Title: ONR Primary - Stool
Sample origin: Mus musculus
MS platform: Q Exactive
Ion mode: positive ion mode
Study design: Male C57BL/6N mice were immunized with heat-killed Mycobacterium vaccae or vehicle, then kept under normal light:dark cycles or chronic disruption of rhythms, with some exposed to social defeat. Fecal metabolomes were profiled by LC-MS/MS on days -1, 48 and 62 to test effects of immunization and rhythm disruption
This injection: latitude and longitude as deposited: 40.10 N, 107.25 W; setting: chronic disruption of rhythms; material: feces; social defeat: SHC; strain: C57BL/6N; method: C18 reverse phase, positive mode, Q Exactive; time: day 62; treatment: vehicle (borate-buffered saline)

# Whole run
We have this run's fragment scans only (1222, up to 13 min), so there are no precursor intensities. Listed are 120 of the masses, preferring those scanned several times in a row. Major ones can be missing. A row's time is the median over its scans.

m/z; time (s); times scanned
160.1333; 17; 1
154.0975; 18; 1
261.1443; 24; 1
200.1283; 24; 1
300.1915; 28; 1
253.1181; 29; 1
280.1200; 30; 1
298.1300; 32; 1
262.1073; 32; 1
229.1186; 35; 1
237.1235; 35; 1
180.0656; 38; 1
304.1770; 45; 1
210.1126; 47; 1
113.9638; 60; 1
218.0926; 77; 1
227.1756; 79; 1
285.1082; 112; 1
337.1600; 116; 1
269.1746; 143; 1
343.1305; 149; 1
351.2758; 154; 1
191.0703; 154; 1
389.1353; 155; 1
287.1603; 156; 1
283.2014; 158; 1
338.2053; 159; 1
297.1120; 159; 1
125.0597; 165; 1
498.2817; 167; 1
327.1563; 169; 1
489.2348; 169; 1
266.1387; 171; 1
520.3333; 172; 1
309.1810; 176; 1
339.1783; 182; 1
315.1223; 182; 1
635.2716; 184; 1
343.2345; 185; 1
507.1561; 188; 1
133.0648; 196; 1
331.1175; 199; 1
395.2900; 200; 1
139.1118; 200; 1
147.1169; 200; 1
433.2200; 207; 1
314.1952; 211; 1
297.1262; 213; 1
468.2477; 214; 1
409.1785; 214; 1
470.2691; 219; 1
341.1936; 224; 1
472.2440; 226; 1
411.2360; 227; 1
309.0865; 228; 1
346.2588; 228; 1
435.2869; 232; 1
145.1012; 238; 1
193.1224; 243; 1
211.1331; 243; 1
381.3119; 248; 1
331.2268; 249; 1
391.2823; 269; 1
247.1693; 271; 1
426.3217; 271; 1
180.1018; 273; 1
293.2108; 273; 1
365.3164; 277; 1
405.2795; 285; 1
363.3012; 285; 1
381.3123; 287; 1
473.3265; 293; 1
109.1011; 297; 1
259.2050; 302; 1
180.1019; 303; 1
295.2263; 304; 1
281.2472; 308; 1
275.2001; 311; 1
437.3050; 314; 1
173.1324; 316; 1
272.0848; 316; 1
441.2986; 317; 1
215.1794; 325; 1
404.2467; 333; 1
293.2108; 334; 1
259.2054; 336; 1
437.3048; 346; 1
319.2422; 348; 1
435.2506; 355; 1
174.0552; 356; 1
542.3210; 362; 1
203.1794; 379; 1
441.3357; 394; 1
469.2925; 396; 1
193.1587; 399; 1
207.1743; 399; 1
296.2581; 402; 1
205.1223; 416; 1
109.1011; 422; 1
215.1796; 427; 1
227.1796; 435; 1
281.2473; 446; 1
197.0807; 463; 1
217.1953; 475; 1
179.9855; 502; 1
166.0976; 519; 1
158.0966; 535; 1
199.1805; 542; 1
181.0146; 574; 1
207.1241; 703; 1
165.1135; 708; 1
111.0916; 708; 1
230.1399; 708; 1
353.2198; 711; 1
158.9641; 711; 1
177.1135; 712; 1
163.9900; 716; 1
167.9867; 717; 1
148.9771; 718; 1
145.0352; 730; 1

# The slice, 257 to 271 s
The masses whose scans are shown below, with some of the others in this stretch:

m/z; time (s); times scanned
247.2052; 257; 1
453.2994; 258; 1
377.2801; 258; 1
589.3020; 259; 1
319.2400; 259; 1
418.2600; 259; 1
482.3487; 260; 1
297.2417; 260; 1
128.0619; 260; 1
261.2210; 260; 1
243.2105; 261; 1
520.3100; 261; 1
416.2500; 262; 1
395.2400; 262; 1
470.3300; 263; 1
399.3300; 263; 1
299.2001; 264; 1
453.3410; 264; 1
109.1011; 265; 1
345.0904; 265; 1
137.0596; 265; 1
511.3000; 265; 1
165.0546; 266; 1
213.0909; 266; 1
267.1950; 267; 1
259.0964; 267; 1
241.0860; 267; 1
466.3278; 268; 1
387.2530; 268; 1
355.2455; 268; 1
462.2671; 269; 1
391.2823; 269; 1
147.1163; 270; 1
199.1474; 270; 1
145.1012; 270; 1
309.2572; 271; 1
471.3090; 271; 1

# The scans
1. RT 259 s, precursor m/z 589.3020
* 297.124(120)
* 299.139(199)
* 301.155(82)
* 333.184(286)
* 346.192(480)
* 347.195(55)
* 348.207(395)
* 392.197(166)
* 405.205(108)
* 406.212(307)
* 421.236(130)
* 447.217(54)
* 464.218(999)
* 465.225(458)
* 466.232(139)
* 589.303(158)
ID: Ion C33H41N4O6+, likely [M+H]+ of C33H40N4O6; structure open.
Chance of each structure for C33H40N4O6 [M+H]+: CC=C1C(=CC2=NC(=Cc3[nH]c(CC4NC(=O)C(CC)=C4C)c(C)c3CCC(=O)O)C(CCC(=O)O)=C2C)NC(=O)C1C (in silico) (10%); not listed (90%)
Peak assignments: m/z 297.124 C17H17N2O3+; m/z 299.139 C17H19N2O3+; m/z 301.155 C17H21N2O3+; m/z 346.192 C22H24N3O+; m/z 348.207 C22H26N3O+; m/z 392.197 C23H26N3O3+ (loss of C10H15NO3); m/z 405.205 C24H27N3O3+•; m/z 406.212 C24H28N3O3+ (loss of C9H13NO3); m/z 447.217 C28H31O5+ (loss of C5H10N4O); m/z 464.218 C26H30N3O5+ (loss of C7H11NO); m/z 465.225 C26H31N3O5+•; m/z 466.232 C26H32N3O5+ (loss of C7H9NO); m/z 589.303 precursor

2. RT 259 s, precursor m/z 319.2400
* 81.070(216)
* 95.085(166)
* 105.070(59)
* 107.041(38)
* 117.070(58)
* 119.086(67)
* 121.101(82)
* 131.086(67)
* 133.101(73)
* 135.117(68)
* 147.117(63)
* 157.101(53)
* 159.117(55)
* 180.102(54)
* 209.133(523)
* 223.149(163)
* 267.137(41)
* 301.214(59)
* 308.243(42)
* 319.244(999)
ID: Fragments with one fitting formula: 159.117 C12H15+, 147.117 C11H15+, 135.117 C10H15+, 133.101 C10H13+, 131.086 C10H11+, 121.101 C9H13+, 119.086 C9H11+, 117.070 C9H9+, 105.070 C8H9+, 95.085 C7H11+, 81.070 C6H9+. Tentative formulas, best first: C22H32Na+, score 0.09. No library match.

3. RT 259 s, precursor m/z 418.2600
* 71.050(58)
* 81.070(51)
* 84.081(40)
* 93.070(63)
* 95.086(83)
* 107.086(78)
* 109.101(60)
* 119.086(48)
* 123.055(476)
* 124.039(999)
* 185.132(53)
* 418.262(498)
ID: Fragments with one fitting formula: 124.039 C6H6NO2+, 123.055 C6H7N2O+, 109.101 C8H13+, 107.086 C8H11+, 95.086 C7H11+, 93.070 C7H9+, 81.070 C6H9+, 71.050 C4H7O+. Formula: undetermined. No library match.

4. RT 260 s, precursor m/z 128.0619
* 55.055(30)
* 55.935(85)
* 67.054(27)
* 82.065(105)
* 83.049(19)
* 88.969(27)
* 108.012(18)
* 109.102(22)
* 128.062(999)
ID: Formula: undetermined. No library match.

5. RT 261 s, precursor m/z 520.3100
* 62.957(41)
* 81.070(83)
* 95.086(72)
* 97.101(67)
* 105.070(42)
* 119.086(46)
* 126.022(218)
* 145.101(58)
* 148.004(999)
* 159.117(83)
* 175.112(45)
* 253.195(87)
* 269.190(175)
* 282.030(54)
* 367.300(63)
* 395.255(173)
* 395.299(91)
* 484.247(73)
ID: Fragments with one fitting formula: 159.117 C12H15+, 145.101 C11H13+, 97.101 C7H13+, 95.086 C7H11+, 81.070 C6H9+. Formula: undetermined. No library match.

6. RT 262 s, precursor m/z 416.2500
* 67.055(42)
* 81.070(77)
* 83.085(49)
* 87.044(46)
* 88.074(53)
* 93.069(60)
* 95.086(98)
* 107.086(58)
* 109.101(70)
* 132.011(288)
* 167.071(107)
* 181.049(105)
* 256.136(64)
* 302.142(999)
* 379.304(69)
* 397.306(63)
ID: Fragments with one fitting formula: 167.071 C9H11O3+, 109.101 C8H13+, 107.086 C8H11+, 95.086 C7H11+, 81.070 C6H9+. Formula: undetermined. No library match.

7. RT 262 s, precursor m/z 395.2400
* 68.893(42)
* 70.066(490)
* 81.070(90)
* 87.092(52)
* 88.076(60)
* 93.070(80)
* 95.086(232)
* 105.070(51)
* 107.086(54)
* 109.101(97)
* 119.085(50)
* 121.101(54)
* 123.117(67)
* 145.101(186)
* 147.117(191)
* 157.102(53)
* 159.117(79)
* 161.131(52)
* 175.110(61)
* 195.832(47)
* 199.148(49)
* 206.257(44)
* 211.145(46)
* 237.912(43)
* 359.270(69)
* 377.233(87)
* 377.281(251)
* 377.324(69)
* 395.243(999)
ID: Fragments with one fitting formula: 159.117 C12H15+, 157.102 C12H13+, 147.117 C11H15+, 145.101 C11H13+, 123.117 C9H15+, 121.101 C9H13+, 119.085 C9H11+, 109.101 C8H13+, 107.086 C8H11+, 105.070 C8H9+, 95.086 C7H11+, 93.070 C7H9+, 88.076 C4H10NO+, 87.092 C4H11N2+, 81.070 C6H9+, 70.066 C4H8N+. Often a marker: 70.066 (proline immonium); isomers are possible. Formula: undetermined. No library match.

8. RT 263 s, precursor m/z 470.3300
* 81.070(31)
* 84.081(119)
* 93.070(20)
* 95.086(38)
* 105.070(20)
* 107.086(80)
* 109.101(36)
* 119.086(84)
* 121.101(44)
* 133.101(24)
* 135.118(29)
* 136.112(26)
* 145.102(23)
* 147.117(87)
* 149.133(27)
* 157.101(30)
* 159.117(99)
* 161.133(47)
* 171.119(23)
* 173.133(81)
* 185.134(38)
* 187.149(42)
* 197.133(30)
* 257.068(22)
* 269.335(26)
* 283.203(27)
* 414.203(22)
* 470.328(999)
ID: Fragments with one fitting formula: 173.133 C13H17+, 161.133 C12H17+, 159.117 C12H15+, 157.101 C12H13+, 149.133 C11H17+, 147.117 C11H15+, 145.102 C11H13+, 136.112 C9H14N+, 133.101 C10H13+, 121.101 C9H13+, 119.086 C9H11+, 109.101 C8H13+, 107.086 C8H11+, 105.070 C8H9+, 95.086 C7H11+, 93.070 C7H9+, 84.081 C5H10N+, 81.070 C6H9+. Often a marker: 84.081 (lysine or pipecolate immonium); isomers are possible. Formula: undetermined. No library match.

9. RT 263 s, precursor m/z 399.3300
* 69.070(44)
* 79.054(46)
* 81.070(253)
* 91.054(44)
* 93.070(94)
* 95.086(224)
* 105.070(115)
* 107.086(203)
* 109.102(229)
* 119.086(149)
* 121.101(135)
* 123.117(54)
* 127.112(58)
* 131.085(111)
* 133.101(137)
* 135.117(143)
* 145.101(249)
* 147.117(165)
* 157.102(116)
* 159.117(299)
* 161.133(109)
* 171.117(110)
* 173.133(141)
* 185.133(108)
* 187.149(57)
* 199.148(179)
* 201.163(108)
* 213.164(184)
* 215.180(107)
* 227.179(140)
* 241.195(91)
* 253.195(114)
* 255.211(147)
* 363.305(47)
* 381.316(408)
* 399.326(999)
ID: Fragments with one fitting formula: 173.133 C13H17+, 171.117 C13H15+, 161.133 C12H17+, 159.117 C12H15+, 157.102 C12H13+, 147.117 C11H15+, 145.101 C11H13+, 135.117 C10H15+, 133.101 C10H13+, 131.085 C10H11+, 127.112 C8H15O+, 123.117 C9H15+, 121.101 C9H13+, 119.086 C9H11+, 109.102 C8H13+, 107.086 C8H11+, 105.070 C8H9+, 95.086 C7H11+, 93.070 C7H9+, 91.054 C7H7+, 81.070 C6H9+, 79.054 C6H7+, 69.070 C5H9+. Formula: undetermined. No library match.

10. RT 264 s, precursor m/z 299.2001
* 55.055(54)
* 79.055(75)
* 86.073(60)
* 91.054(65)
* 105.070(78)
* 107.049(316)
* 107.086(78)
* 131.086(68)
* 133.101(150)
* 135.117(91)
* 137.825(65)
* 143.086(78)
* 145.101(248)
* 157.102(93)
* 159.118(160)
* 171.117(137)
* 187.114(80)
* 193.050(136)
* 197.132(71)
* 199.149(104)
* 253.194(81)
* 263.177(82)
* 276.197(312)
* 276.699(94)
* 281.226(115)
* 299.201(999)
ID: The ion is C20H27O2+.
Peak assignments: m/z 55.055 C4H7+; m/z 79.055 C6H7+; m/z 91.054 C7H7+; m/z 105.070 C8H9+ (loss of C12H18O2); m/z 107.049 C7H7O+ (loss of C13H20O); m/z 107.086 C8H11+ (loss of C12H16O2); m/z 131.086 C10H11+ (loss of C10H16O2); m/z 133.101 C10H13+ (loss of C10H14O2); m/z 135.117 C10H15+ (loss of C10H12O2); m/z 143.086 C11H11+ (loss of C9H16O2); m/z 145.101 C11H13+ (loss of C9H14O2); m/z 157.102 C12H13+ (loss of C8H14O2); m/z 159.118 C12H15+ (loss of C8H12O2); m/z 171.117 C13H15+ (loss of C7H12O2); m/z 197.132 C15H17+ (loss of C5H10O2); m/z 199.149 C15H19+ (loss of C5H8O2); m/z 299.201 precursor

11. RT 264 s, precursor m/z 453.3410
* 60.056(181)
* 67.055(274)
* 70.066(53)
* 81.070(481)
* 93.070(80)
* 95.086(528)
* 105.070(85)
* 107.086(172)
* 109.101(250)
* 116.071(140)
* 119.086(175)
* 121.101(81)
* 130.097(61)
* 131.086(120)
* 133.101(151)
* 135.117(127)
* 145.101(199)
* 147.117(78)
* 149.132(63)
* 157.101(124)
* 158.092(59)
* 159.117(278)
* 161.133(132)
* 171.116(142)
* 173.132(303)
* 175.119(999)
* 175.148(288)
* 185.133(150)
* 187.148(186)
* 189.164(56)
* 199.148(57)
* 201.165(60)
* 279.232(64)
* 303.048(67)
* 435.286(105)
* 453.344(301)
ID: Fragments with one fitting formula: 173.132 C13H17+, 171.116 C13H15+, 161.133 C12H17+, 159.117 C12H15+, 158.092 C6H12N3O2+, 157.101 C12H13+, 149.132 C11H17+, 147.117 C11H15+, 145.101 C11H13+, 135.117 C10H15+, 133.101 C10H13+, 131.086 C10H11+, 130.097 C5H12N3O+, 121.101 C9H13+, 119.086 C9H11+, 116.071 C5H10NO2+, 109.101 C8H13+, 107.086 C8H11+, 105.070 C8H9+, 95.086 C7H11+, 93.070 C7H9+, 81.070 C6H9+, 70.066 C4H8N+, 67.055 C5H7+. Formula: undetermined. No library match.

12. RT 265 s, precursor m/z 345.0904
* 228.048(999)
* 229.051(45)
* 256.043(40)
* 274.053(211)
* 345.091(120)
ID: Tentative formulas, best first: C17H17N2O4S+, score 0.64; C11H18N2NaO9+, score 0.36. The first would be C17H16N2O4S as [M+H]+. Under C17H17N2O4S+: fragment formulas: 274.053 C14H12NO3S+, 256.043 C14H10NO2S+, 228.048 C13H10NOS+. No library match.

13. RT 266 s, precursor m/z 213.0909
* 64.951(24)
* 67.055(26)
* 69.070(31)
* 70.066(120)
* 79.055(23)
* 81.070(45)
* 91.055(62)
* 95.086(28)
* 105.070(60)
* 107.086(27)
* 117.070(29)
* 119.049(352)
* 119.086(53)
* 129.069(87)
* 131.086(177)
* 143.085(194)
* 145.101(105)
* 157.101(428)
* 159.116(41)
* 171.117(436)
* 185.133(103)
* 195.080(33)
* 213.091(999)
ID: Fragments with one fitting formula: 157.101 C12H13+, 143.085 C11H11+, 131.086 C10H11+, 129.069 C10H9+, 119.086 C9H11+, 117.070 C9H9+, 107.086 C8H11+, 105.070 C8H9+, 95.086 C7H11+, 91.055 C7H7+, 81.070 C6H9+, 79.055 C6H7+, 70.066 C4H8N+, 69.070 C5H9+, 67.055 C5H7+. Often a marker: 70.066 (proline immonium); isomers are possible. Formula: undetermined. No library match.

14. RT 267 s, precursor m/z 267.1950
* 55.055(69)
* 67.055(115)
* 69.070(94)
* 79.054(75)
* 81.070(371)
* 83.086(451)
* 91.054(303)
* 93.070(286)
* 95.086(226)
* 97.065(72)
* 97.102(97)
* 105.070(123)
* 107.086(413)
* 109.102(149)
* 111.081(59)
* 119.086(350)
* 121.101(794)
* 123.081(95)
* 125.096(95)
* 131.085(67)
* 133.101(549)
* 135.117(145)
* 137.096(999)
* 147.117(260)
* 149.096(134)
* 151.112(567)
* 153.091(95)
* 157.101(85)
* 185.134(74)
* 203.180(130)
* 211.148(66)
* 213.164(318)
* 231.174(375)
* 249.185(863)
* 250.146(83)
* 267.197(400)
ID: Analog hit: FA 18:2;O3 | [M+H-2H2O]+ | delta -26.0157 | -C2H2. 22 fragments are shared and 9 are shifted. Ion formula C16H27O3+. The formula is firmer than the structure.
Peak assignments: m/z 55.055 C4H7+; m/z 67.055 C5H7+; m/z 69.070 C5H9+ (loss of C11H18O3); m/z 79.054 C6H7+ (loss of C10H20O3); m/z 81.070 C6H9+ (loss of C10H18O3); m/z 83.086 C6H11+ (loss of C10H16O3); m/z 91.054 C7H7+ (loss of C9H20O3); m/z 93.070 C7H9+ (loss of C9H18O3); m/z 95.086 C7H11+ (loss of C9H16O3); m/z 97.065 C6H9O+ (loss of C10H18O2); m/z 97.102 C7H13+ (loss of C9H14O3); m/z 105.070 C8H9+ (loss of C8H18O3); m/z 107.086 C8H11+ (loss of C8H16O3); m/z 109.102 C8H13+ (loss of C8H14O3); m/z 111.081 C7H11O+ (loss of C9H16O2); m/z 119.086 C9H11+ (loss of C7H16O3); m/z 121.101 C9H13+ (loss of C7H14O3); m/z 123.081 C8H11O+ (loss of C8H16O2); m/z 125.096 C8H13O+ (loss of C8H14O2); m/z 131.085 C10H11+; m/z 133.101 C10H13+ (loss of C6H14O3); m/z 135.117 C10H15+ (loss of C6H12O3); m/z 137.096 C9H13O+ (loss of C7H14O2); m/z 147.117 C11H15+ (loss of C5H12O3); m/z 149.096 C10H13O+ (loss of C6H14O2); m/z 151.112 C10H15O+ (loss of C6H12O2); m/z 203.180 C15H23+ (loss of CH2O2 + H2O); m/z 213.164 C16H21+ (loss of 3 H2O); m/z 231.174 C16H23O+ (loss of 2 H2O); m/z 249.185 C16H25O2+ (loss of H2O); m/z 267.197 precursor

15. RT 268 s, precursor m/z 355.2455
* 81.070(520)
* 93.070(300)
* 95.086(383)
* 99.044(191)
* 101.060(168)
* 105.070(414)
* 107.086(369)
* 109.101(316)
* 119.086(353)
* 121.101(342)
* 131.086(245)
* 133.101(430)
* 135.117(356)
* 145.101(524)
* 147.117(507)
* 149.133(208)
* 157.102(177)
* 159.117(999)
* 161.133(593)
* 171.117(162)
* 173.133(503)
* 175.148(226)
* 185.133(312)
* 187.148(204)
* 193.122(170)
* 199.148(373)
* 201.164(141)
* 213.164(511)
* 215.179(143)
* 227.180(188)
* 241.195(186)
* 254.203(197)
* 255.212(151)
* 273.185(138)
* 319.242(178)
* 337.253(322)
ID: Ion C18H36NaO5+; neutral C18H36O5, RDBE 1; structure open.
Peak assignments: m/z 81.070 C6H9+; m/z 93.070 C7H9+; m/z 95.086 C7H11+; m/z 99.044 C5H7O2+; m/z 101.060 C5H9O2+; m/z 105.070 C8H9+; m/z 107.086 C8H11+; m/z 109.101 C8H13+; m/z 119.086 C9H11+; m/z 121.101 C9H13+; m/z 131.086 C10H11+; m/z 133.101 C10H13+; m/z 135.117 C10H15+; m/z 145.101 C11H13+; m/z 147.117 C11H15+; m/z 149.133 C11H17+; m/z 157.102 C12H13+; m/z 159.117 C12H15+; m/z 161.133 C12H17+; m/z 171.117 C13H15+; m/z 173.133 C13H17+; m/z 175.148 C13H19+; m/z 185.133 C14H17+; m/z 187.148 C14H19+; m/z 193.122 C12H17O2+; m/z 199.148 C15H19+; m/z 201.164 C15H21+; m/z 213.164 C16H21+; m/z 215.179 C16H23+; m/z 227.180 C17H23+

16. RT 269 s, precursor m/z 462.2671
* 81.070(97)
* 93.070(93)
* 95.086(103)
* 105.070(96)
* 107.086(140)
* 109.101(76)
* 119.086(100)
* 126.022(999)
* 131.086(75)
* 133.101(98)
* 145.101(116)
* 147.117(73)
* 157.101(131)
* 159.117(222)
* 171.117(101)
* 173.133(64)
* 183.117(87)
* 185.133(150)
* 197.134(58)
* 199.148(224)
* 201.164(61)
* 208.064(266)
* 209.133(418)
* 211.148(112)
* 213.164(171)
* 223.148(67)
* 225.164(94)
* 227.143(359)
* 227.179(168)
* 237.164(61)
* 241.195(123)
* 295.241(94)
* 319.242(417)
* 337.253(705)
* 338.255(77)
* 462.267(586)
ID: Tentative composition C26H40NO4S+.
Peak assignments: m/z 81.070 C6H9+; m/z 93.070 C7H9+; m/z 95.086 C7H11+; m/z 105.070 C8H9+; m/z 107.086 C8H11+; m/z 109.101 C8H13+; m/z 119.086 C9H11+; m/z 126.022 C2H8NO3S+; m/z 131.086 C10H11+; m/z 133.101 C10H13+; m/z 145.101 C11H13+; m/z 147.117 C11H15+; m/z 157.101 C12H13+; m/z 159.117 C12H15+; m/z 171.117 C13H15+; m/z 173.133 C13H17+; m/z 183.117 C14H15+; m/z 185.133 C14H17+; m/z 199.148 C15H19+; m/z 201.164 C15H21+; m/z 208.064 C7H14NO4S+; m/z 209.133 C16H17+; m/z 211.148 C16H19+; m/z 213.164 C16H21+; m/z 223.148 C17H19+; m/z 225.164 C17H21+; m/z 227.143 C16H19O+; m/z 237.164 C18H21+; m/z 241.195 C18H25+; m/z 319.242 C24H31+; m/z 337.253 C24H33O+ (loss of C2H7NO3S); m/z 462.267 precursor

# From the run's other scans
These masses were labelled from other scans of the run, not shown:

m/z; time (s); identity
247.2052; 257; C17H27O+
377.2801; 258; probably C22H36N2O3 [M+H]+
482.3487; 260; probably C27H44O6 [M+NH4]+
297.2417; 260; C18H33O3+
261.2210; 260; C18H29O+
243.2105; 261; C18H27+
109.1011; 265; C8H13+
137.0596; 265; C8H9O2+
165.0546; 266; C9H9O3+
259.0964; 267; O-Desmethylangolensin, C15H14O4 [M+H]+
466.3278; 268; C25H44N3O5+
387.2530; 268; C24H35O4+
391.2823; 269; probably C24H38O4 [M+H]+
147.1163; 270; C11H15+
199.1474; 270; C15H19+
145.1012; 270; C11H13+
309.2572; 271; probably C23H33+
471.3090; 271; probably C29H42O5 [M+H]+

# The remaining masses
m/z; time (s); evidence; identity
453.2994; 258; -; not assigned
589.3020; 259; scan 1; probably C33H40N4O6 [M+H]+
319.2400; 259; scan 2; not assigned
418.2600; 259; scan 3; not assigned
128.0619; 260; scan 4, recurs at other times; not assigned (perhaps background, or a peak's tail)
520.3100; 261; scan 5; not assigned
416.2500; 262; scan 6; not assigned
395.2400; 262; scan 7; not assigned
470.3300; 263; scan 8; not assigned
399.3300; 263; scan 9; not assigned
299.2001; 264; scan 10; C20H27O2+
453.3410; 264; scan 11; not assigned
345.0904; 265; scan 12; not assigned
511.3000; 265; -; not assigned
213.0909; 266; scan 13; not assigned
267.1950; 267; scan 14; C16H27O3+
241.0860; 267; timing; probably [M+H-H2O]+ of the molecule that gives 259.0964 (O-Desmethylangolensin)
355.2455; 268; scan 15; C18H36NaO5+
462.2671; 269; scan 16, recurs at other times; tentatively C26H40NO4S+ (perhaps background, or a peak's tail)

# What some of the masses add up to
- At 267 s, 2 masses probably come from one molecule, O-Desmethylangolensin (C15H14O4): 259.0964 [M+H]+ and 241.0860 [M+H-H2O]+.